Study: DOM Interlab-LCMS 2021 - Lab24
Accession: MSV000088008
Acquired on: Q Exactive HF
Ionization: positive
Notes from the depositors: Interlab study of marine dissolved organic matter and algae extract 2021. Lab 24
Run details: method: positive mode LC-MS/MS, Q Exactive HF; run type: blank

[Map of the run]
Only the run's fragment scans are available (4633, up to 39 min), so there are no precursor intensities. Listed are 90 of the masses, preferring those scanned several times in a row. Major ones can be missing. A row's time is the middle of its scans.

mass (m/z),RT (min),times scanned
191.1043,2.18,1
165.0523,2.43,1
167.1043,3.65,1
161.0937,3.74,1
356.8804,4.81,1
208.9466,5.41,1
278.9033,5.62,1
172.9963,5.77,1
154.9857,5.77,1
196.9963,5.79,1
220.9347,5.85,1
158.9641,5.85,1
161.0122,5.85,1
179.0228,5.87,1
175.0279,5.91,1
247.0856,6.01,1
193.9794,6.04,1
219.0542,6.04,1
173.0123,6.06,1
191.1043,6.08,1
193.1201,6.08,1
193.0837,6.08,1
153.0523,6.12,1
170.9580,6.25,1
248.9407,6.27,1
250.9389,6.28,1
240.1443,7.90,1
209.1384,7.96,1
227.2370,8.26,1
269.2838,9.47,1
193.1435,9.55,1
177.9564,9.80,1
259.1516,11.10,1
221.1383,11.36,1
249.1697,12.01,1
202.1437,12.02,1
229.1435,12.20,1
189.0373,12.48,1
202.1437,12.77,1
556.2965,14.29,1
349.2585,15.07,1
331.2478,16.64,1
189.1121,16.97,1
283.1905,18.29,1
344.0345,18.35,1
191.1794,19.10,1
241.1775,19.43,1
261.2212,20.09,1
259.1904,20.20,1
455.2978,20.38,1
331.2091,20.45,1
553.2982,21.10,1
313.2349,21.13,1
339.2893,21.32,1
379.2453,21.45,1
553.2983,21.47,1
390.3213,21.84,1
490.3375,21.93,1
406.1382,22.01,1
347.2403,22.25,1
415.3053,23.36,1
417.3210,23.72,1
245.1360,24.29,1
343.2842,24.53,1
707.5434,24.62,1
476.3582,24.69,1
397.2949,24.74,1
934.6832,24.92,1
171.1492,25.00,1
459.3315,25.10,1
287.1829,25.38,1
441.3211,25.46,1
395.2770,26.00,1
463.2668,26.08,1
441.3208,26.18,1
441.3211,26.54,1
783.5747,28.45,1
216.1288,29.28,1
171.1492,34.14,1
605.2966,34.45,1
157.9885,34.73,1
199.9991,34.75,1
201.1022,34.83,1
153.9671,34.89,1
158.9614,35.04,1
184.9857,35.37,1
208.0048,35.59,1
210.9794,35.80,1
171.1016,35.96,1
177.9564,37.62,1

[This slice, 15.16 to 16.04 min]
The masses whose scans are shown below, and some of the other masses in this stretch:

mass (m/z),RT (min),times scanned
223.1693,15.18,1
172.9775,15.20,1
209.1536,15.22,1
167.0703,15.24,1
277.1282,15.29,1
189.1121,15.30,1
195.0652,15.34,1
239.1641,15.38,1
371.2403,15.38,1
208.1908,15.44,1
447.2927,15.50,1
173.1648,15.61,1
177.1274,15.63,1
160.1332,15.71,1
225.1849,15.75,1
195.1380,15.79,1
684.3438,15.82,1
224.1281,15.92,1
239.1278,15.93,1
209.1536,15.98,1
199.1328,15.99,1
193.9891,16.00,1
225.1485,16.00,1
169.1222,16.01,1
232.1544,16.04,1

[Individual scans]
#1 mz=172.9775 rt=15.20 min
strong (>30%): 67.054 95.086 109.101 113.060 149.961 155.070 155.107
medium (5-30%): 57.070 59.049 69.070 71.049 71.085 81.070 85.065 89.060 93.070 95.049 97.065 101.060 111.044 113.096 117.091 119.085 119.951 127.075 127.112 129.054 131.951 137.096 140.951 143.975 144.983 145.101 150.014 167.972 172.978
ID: Neutral losses: CO to 144.983. No formula scored well. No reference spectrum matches.

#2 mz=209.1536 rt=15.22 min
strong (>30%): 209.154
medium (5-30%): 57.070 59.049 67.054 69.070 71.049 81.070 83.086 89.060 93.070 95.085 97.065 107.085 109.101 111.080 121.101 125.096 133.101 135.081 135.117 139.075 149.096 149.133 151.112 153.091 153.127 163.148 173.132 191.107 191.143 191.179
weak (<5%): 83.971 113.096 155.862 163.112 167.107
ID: Ion formula C13H21O2+; adduct and structure open.
Peak assignments:
  m/z 209.154 C13H21O2+ (precursor)
  m/z 191.143 C13H19O+ (H2O lost)
  m/z 173.132 C13H17+ (2 H2O lost)
  m/z 167.107 C10H15O2+ (C3H6 lost)
  m/z 163.148 C12H19+ (CH2O2 lost)
  m/z 163.112 C11H15O+ (C2H6O lost)
  m/z 153.127 C10H17O+ (C3H4O lost)
  m/z 153.091 C9H13O2+ (C4H8 lost)
  m/z 151.112 C10H15O+ (C3H6O lost)
  m/z 149.133 C11H17+ (C2H4O2 lost)
  m/z 149.096 C10H13O+ (C3H8O lost)
  m/z 139.075 C8H11O2+ (C5H10 lost)
  m/z 135.117 C10H15+ (C3H6O2 lost)
  m/z 135.081 C9H11O+ (C4H10O lost)
  m/z 133.101 C10H13+ (C3H8O2 lost)
  m/z 125.096 C8H13O+ (C5H8O lost)
  m/z 121.101 C9H13+ (C4H8O2 lost)
  m/z 113.096 C7H13O+ (C6H8O lost)
  m/z 111.080 C7H11O+ (C6H10O lost)
  m/z 109.101 C8H13+ (C5H8O2 lost)
  m/z 107.085 C8H11+ (C5H10O2 lost)
  m/z 97.065 C6H9O+ (C7H12O lost)
  m/z 95.085 C7H11+ (C6H10O2 lost)
  m/z 93.070 C7H9+ (C6H12O2 lost)
  m/z 83.086 C6H11+ (C7H10O2 lost)
  m/z 81.070 C6H9+ (C7H12O2 lost)
  m/z 71.049 C4H7O+ (C9H14O lost)
  m/z 69.070 C5H9+ (C8H12O2 lost)
  m/z 67.054 C5H7+ (C8H14O2 lost)
  m/z 59.049 C3H7O+ (C10H14O lost)
  m/z 57.070 C4H9+ (C9H12O2 lost)

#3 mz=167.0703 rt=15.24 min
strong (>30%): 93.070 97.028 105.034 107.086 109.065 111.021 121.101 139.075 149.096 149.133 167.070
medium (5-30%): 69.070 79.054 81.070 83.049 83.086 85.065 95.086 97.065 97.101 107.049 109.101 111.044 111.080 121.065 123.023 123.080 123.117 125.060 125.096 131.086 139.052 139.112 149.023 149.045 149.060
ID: C9H11O3+; most likely C9H10O3 as [M+H]+. No structure assigned.
Candidates for C9H10O3 [M+H]+, with the chance of each:
  3-phenyllactic acid, O=C(O)C(O)Cc1ccccc1, p=5%
  COC(C(=O)O)c1ccccc1, p=5%
  not listed, p=90%
Peak assignments:
  m/z 167.070 C9H11O3+ (precursor)
  m/z 149.060 C9H9O2+ (H2O lost)
  m/z 139.075 C8H11O2+ (CO lost)
  m/z 125.060 C7H9O2+ (C2H2O lost)
  m/z 123.080 C8H11O+ (CO2 lost)
  m/z 121.065 C8H9O+ (CH2O2 lost)
  m/z 111.080 C7H11O+ (C2O2 lost)
  m/z 111.044 C6H7O2+ (C3H4O lost)
  m/z 109.065 C7H9O+ (C2H2O2 lost)
  m/z 107.049 C7H7O+ (C2H4O2 lost)
  m/z 105.034 C7H5O+ (C2H6O2 lost)
  m/z 97.065 C6H9O+ (C3H2O2 lost)
  m/z 97.028 C5H5O2+ (C4H6O lost)
  m/z 95.086 C7H11+ (C2O3 lost)
  m/z 93.070 C7H9+ (C2H2O3 lost)
  m/z 85.065 C5H9O+ (C4H2O2 lost)
  m/z 83.086 C6H11+ (C3O3 lost)
  m/z 83.049 C5H7O+ (C4H4O2 lost)
  m/z 81.070 C6H9+ (C3H2O3 lost)
  m/z 79.054 C6H7+ (C3H4O3 lost)
  m/z 69.070 C5H9+ (C4H2O3 lost)

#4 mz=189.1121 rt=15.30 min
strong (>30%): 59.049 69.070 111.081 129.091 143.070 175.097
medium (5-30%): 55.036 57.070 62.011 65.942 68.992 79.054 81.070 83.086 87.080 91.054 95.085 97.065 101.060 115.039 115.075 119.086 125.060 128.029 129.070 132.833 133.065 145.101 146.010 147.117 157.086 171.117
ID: C9H17O4+; most likely C9H16O4 as [M+H]+. No structure assigned.
Peak assignments:
  m/z 175.097 C8H15O4+ (CH2 lost)
  m/z 157.086 C8H13O3+ (CH4O lost)
  m/z 143.070 C7H11O3+ (C2H6O lost)
  m/z 129.091 C7H13O2+ (C2H4O2 lost)
  m/z 125.060 C7H9O2+
  m/z 115.075 C6H11O2+ (C3H6O2 lost)
  m/z 115.039 C5H7O3+ (C4H10O lost)
  m/z 111.081 C7H11O+ (C2H6O3 lost)
  m/z 101.060 C5H9O2+ (C4H8O2 lost)
  m/z 97.065 C6H9O+ (C3H8O3 lost)
  m/z 95.085 C7H11+ (C2H6O4 lost)
  m/z 91.054 C7H7+
  m/z 87.080 C5H11O+ (C4H6O3 lost)
  m/z 83.086 C6H11+ (C3H6O4 lost)
  m/z 81.070 C6H9+ (C3H8O4 lost)
  m/z 79.054 C6H7+
  m/z 69.070 C5H9+ (C4H8O4 lost)
  m/z 59.049 C3H7O+ (C6H10O3 lost)
  m/z 57.070 C4H9+ (C5H8O4 lost)

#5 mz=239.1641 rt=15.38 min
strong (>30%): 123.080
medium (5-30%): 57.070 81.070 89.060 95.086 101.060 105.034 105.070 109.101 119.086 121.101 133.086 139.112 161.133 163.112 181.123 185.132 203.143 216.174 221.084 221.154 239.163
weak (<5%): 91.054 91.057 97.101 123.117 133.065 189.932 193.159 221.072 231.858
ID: Ion formula C14H23O3+; adduct and structure open.
Peak assignments:
  m/z 239.163 C14H23O3+ (precursor)
  m/z 221.154 C14H21O2+ (H2O lost)
  m/z 203.143 C14H19O+ (2 H2O lost)
  m/z 193.159 C13H21O+ (CH2O2 lost)
  m/z 185.132 C14H17+ (3 H2O lost)
  m/z 181.123 C11H17O2+ (C3H6O lost)
  m/z 163.112 C11H15O+ (C3H8O2 lost)
  m/z 161.133 C12H17+ (C2H6O3 lost)
  m/z 139.112 C9H15O+ (C5H8O2 lost)
  m/z 123.117 C9H15+ (C5H8O3 lost)
  m/z 123.080 C8H11O+ (C6H12O2 lost)
  m/z 121.101 C9H13+ (C5H10O3 lost)
  m/z 119.086 C9H11+ (C5H12O3 lost)
  m/z 109.101 C8H13+ (C6H10O3 lost)
  m/z 105.070 C8H9+ (C6H14O3 lost)
  m/z 105.034 C7H5O+
  m/z 101.060 C5H9O2+ (C9H14O lost)
  m/z 97.101 C7H13+ (C7H10O3 lost)
  m/z 95.086 C7H11+ (C7H12O3 lost)
  m/z 91.054 C7H7+ (C7H16O3 lost)
  m/z 81.070 C6H9+ (C8H14O3 lost)
  m/z 57.070 C4H9+ (C10H14O3 lost)

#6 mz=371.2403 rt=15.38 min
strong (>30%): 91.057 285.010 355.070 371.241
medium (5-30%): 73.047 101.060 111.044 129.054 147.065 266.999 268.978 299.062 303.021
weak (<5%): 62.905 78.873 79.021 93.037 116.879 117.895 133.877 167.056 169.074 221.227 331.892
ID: Reads as siloxane background ion.

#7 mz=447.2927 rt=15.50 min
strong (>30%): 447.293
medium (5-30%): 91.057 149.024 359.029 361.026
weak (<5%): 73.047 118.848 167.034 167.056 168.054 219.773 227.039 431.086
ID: Best ion formula, uncertain: C21H44NaO8+. This ion alone may not settle the call.

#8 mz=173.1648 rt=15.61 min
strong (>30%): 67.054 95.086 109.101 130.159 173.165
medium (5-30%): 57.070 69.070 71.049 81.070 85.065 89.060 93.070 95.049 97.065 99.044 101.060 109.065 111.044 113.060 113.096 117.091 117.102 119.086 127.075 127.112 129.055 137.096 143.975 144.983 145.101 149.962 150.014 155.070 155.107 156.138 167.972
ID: C9H21N2O+; most likely C9H20N2O as [M+H]+. No structure assigned.
Peak assignments:
  m/z 173.165 C9H21N2O+ (precursor)
  m/z 156.138 C9H18NO+ (NH3 lost)
  m/z 130.159 C8H20N+ (HNCO lost)
  m/z 127.112 C8H15O+ (CH6N2 lost)
  m/z 117.102 C5H13N2O+ (C4H8 lost)
  m/z 113.096 C7H13O+ (C2H8N2 lost)
  m/z 109.101 C8H13+
  m/z 95.086 C7H11+
  m/z 95.049 C6H7O+
  m/z 93.070 C7H9+
  m/z 85.065 C5H9O+ (C4H12N2 lost)
  m/z 81.070 C6H9+
  m/z 71.049 C4H7O+ (C5H14N2 lost)
  m/z 69.070 C5H9+ (C4H12N2O lost)
  m/z 67.054 C5H7+
  m/z 57.070 C4H9+ (C5H12N2O lost)

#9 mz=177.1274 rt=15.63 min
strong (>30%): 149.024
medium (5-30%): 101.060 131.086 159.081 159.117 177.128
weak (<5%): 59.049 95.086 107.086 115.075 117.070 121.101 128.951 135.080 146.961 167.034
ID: Best ion formula, uncertain: C12H17O+. May be an in-source fragment. Much of the strong signal is not assigned to this ion.

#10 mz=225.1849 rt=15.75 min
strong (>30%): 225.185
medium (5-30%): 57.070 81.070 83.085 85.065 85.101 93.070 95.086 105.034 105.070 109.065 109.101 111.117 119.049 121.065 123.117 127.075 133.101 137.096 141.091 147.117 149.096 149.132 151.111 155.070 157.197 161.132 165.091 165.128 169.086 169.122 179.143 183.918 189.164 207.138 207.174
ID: Ion formula C14H25O2+; adduct and structure open.
Peak assignments:
  m/z 225.185 C14H25O2+ (precursor)
  m/z 207.174 C14H23O+ (H2O lost)
  m/z 189.164 C14H21+ (2 H2O lost)
  m/z 179.143 C12H19O+ (C2H6O lost)
  m/z 169.122 C10H17O2+ (C4H8 lost)
  m/z 165.128 C11H17O+ (C3H8O lost)
  m/z 161.132 C12H17+
  m/z 151.111 C10H15O+ (C4H10O lost)
  m/z 149.132 C11H17+ (C3H8O2 lost)
  m/z 147.117 C11H15+
  m/z 141.091 C8H13O2+ (C6H12 lost)
  m/z 137.096 C9H13O+ (C5H12O lost)
  m/z 127.075 C7H11O2+ (C7H14 lost)
  m/z 123.117 C9H15+ (C5H10O2 lost)
  m/z 121.065 C8H9O+
  m/z 111.117 C8H15+ (C6H10O2 lost)
  m/z 109.101 C8H13+ (C6H12O2 lost)
  m/z 109.065 C7H9O+ (C7H16O lost)
  m/z 105.070 C8H9+
  m/z 95.086 C7H11+ (C7H14O2 lost)
  m/z 93.070 C7H9+ (C7H16O2 lost)
  m/z 85.101 C6H13+ (C8H12O2 lost)
  m/z 85.065 C5H9O+ (C9H16O lost)
  m/z 83.085 C6H11+ (C8H14O2 lost)
  m/z 81.070 C6H9+ (C8H16O2 lost)
  m/z 57.070 C4H9+ (C10H16O2 lost)

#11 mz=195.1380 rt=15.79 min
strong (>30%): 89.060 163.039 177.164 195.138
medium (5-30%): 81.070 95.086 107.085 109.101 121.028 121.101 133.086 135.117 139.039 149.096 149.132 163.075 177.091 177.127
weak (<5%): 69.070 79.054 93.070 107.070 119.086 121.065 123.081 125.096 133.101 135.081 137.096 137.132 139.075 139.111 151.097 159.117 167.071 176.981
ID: Ion formula C12H19O2+; adduct and structure open.

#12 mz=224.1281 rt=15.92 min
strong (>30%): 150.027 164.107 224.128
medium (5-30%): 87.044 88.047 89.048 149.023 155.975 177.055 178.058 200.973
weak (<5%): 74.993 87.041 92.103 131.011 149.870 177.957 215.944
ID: Best ion formula, uncertain: C12H18NO3+.

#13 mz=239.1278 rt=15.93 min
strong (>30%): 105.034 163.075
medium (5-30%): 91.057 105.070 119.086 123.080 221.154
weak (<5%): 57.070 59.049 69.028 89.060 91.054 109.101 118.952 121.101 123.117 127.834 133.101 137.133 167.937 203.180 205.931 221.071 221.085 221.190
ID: C13H19O4+; most likely C13H18O4 as [M+H]+. No structure assigned. Likely class: Benzene and substituted derivatives.
Peak assignments:
  m/z 163.075 C10H11O2+ (C3H8O2 lost)
  m/z 123.117 C9H15+ (C4H4O4 lost)
  m/z 123.080 C8H11O+ (C5H8O3 lost)
  m/z 121.101 C9H13+ (C4H6O4 lost)
  m/z 119.086 C9H11+ (C4H8O4 lost)
  m/z 109.101 C8H13+ (C5H6O4 lost)
  m/z 105.070 C8H9+ (C5H10O4 lost)
  m/z 105.034 C7H5O+ (C6H14O3 lost)
  m/z 57.070 C4H9+ (C9H10O4 lost)

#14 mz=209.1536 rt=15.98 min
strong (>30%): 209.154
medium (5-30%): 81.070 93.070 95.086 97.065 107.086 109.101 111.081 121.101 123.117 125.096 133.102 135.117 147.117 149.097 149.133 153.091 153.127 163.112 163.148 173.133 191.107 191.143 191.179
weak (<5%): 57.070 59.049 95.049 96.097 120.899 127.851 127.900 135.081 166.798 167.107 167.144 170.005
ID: Ion formula C13H21O2+; adduct and structure open.
Peak assignments:
  m/z 209.154 C13H21O2+ (precursor)
  m/z 191.143 C13H19O+ (H2O lost)
  m/z 173.133 C13H17+ (2 H2O lost)
  m/z 167.144 C11H19O+ (C2H2O lost)
  m/z 167.107 C10H15O2+ (C3H6 lost)
  m/z 163.148 C12H19+ (CH2O2 lost)
  m/z 163.112 C11H15O+ (C2H6O lost)
  m/z 153.127 C10H17O+ (C3H4O lost)
  m/z 153.091 C9H13O2+ (C4H8 lost)
  m/z 149.133 C11H17+ (C2H4O2 lost)
  m/z 149.097 C10H13O+ (C3H8O lost)
  m/z 147.117 C11H15+ (C2H6O2 lost)
  m/z 135.117 C10H15+ (C3H6O2 lost)
  m/z 135.081 C9H11O+ (C4H10O lost)
  m/z 133.102 C10H13+ (C3H8O2 lost)
  m/z 125.096 C8H13O+ (C5H8O lost)
  m/z 123.117 C9H15+ (C4H6O2 lost)
  m/z 121.101 C9H13+ (C4H8O2 lost)
  m/z 111.081 C7H11O+ (C6H10O lost)
  m/z 109.101 C8H13+ (C5H8O2 lost)
  m/z 107.086 C8H11+ (C5H10O2 lost)
  m/z 97.065 C6H9O+ (C7H12O lost)
  m/z 95.086 C7H11+ (C6H10O2 lost)
  m/z 95.049 C6H7O+ (C7H14O lost)
  m/z 93.070 C7H9+ (C6H12O2 lost)
  m/z 81.070 C6H9+ (C7H12O2 lost)
  m/z 59.049 C3H7O+ (C10H14O lost)
  m/z 57.070 C4H9+ (C9H12O2 lost)

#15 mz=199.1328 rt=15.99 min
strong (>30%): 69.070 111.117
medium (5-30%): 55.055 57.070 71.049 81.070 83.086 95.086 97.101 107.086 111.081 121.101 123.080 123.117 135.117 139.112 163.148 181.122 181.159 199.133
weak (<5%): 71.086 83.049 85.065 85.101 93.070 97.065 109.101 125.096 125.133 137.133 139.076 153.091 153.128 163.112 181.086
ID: Ion formula C11H19O3+; adduct and structure open.
Peak assignments:
  m/z 199.133 C11H19O3+ (precursor)
  m/z 181.122 C11H17O2+ (H2O lost)
  m/z 153.091 C9H13O2+ (C2H6O lost)
  m/z 139.112 C9H15O+ (C2H4O2 lost)
  m/z 135.117 C10H15+ (CH2O2 + H2O lost)
  m/z 123.117 C9H15+ (C2H4O3 lost)
  m/z 123.080 C8H11O+ (C3H8O2 lost)
  m/z 121.101 C9H13+ (C2H6O3 lost)
  m/z 111.117 C8H15+ (C3H4O3 lost)
  m/z 111.081 C7H11O+ (C4H8O2 lost)
  m/z 107.086 C8H11+ (C3H8O3 lost)
  m/z 97.101 C7H13+ (C4H6O3 lost)
  m/z 97.065 C6H9O+ (C5H10O2 lost)
  m/z 95.086 C7H11+ (C4H8O3 lost)
  m/z 93.070 C7H9+ (C4H10O3 lost)
  m/z 83.086 C6H11+ (C5H8O3 lost)
  m/z 81.070 C6H9+ (C5H10O3 lost)
  m/z 71.049 C4H7O+ (C7H12O2 lost)
  m/z 69.070 C5H9+ (C6H10O3 lost)
  m/z 57.070 C4H9+ (C7H10O3 lost)
  m/z 55.055 C4H7+ (C7H12O3 lost)

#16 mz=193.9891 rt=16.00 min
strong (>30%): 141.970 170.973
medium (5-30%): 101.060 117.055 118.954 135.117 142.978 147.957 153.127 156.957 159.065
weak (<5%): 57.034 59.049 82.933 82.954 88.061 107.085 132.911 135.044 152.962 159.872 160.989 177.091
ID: Reads as inorganic or metal-containing ion.

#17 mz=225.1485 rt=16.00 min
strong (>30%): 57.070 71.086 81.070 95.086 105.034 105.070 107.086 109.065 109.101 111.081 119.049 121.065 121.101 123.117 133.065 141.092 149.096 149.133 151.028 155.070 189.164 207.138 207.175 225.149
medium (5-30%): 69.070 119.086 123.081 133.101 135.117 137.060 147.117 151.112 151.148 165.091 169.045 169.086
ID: C13H21O3+; most likely C13H20O3 as [M+H]+. No structure assigned.
Peak assignments:
  m/z 225.149 C13H21O3+ (precursor)
  m/z 207.138 C13H19O2+ (H2O lost)
  m/z 169.086 C9H13O3+ (C4H8 lost)
  m/z 165.091 C10H13O2+ (C3H8O lost)
  m/z 155.070 C8H11O3+ (C5H10 lost)
  m/z 151.148 C11H19+ (C2H2O3 lost)
  m/z 151.112 C10H15O+ (C3H6O2 lost)
  m/z 149.133 C11H17+ (C2H4O3 lost)
  m/z 149.096 C10H13O+ (C3H8O2 lost)
  m/z 147.117 C11H15+ (C2H6O3 lost)
  m/z 141.092 C8H13O2+ (C5H8O lost)
  m/z 137.060 C8H9O2+ (C5H12O lost)
  m/z 135.117 C10H15+ (C3H6O3 lost)
  m/z 133.101 C10H13+ (C3H8O3 lost)
  m/z 123.117 C9H15+ (C4H6O3 lost)
  m/z 123.081 C8H11O+ (C5H10O2 lost)
  m/z 121.101 C9H13+ (C4H8O3 lost)
  m/z 121.065 C8H9O+ (C5H12O2 lost)
  m/z 119.086 C9H11+ (C4H10O3 lost)
  m/z 119.049 C8H7O+
  m/z 111.081 C7H11O+ (C6H10O2 lost)
  m/z 109.101 C8H13+ (C5H8O3 lost)
  m/z 109.065 C7H9O+ (C6H12O2 lost)
  m/z 107.086 C8H11+ (C5H10O3 lost)
  m/z 105.070 C8H9+ (C5H12O3 lost)
  m/z 105.034 C7H5O+
  m/z 95.086 C7H11+ (C6H10O3 lost)
  m/z 81.070 C6H9+ (C7H12O3 lost)
  m/z 71.086 C5H11+ (C8H10O3 lost)
  m/z 69.070 C5H9+ (C8H12O3 lost)
  m/z 57.070 C4H9+ (C9H12O3 lost)

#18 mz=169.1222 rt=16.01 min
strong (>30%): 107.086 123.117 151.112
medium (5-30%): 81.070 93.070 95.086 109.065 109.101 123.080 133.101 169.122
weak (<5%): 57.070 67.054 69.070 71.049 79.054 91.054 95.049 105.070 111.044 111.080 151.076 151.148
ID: C10H17O2+; most likely C10H16O2 as [M+H]+. No structure assigned.
Peak assignments:
  m/z 169.122 C10H17O2+ (precursor)
  m/z 151.112 C10H15O+ (H2O lost)
  m/z 133.101 C10H13+ (2 H2O lost)
  m/z 123.117 C9H15+ (CH2O2 lost)
  m/z 123.080 C8H11O+ (C2H6O lost)
  m/z 109.101 C8H13+ (C2H4O2 lost)
  m/z 109.065 C7H9O+ (C3H8O lost)
  m/z 107.086 C8H11+ (C2H6O2 lost)
  m/z 105.070 C8H9+
  m/z 95.086 C7H11+ (C3H6O2 lost)
  m/z 93.070 C7H9+ (C3H8O2 lost)
  m/z 81.070 C6H9+ (C4H8O2 lost)
  m/z 67.054 C5H7+ (C5H10O2 lost)

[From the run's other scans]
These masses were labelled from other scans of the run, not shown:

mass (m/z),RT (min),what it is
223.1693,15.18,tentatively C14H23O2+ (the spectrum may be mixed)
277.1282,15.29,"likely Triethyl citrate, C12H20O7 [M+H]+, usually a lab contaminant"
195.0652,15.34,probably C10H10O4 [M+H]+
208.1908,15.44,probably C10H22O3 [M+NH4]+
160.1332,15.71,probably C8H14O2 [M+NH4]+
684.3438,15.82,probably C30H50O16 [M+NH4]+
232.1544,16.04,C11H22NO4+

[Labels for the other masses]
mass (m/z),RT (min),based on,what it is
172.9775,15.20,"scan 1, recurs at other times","no label (perhaps background, or a peak's tail)"
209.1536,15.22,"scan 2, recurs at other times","C13H21O2+ (perhaps background, or a peak's tail)"
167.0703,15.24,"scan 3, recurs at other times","probably C9H10O3 [M+H]+ (perhaps background, or a peak's tail)"
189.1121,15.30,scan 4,probably C9H16O4 [M+H]+
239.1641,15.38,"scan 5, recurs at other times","C14H23O3+ (perhaps background, or a peak's tail)"
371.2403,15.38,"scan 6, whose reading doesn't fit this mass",no label
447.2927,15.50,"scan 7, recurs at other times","tentatively C21H44NaO8+ (perhaps background, or a peak's tail)"
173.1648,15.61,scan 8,probably C9H20N2O [M+H]+
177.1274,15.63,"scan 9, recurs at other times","tentatively C12H17O+ (the spectrum may be mixed) (perhaps background, or a peak's tail)"
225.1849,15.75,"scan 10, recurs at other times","C14H25O2+ (perhaps background, or a peak's tail)"
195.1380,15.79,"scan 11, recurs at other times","probably C12H19O2+ (perhaps background, or a peak's tail)"
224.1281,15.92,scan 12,tentatively C12H18NO3+
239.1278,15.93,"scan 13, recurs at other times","probably C13H18O4 [M+H]+ (perhaps background, or a peak's tail)"
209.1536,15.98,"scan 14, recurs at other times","C13H21O2+ (perhaps background, or a peak's tail)"
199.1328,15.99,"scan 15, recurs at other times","C11H19O3+ (perhaps background, or a peak's tail)"
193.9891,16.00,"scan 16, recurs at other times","probably an inorganic or metal-containing ion (perhaps background, or a peak's tail)"
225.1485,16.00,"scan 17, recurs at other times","probably C13H20O3 [M+H]+ (perhaps background, or a peak's tail)"
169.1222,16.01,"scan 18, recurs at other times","probably C10H16O2 [M+H]+ (perhaps background, or a peak's tail)"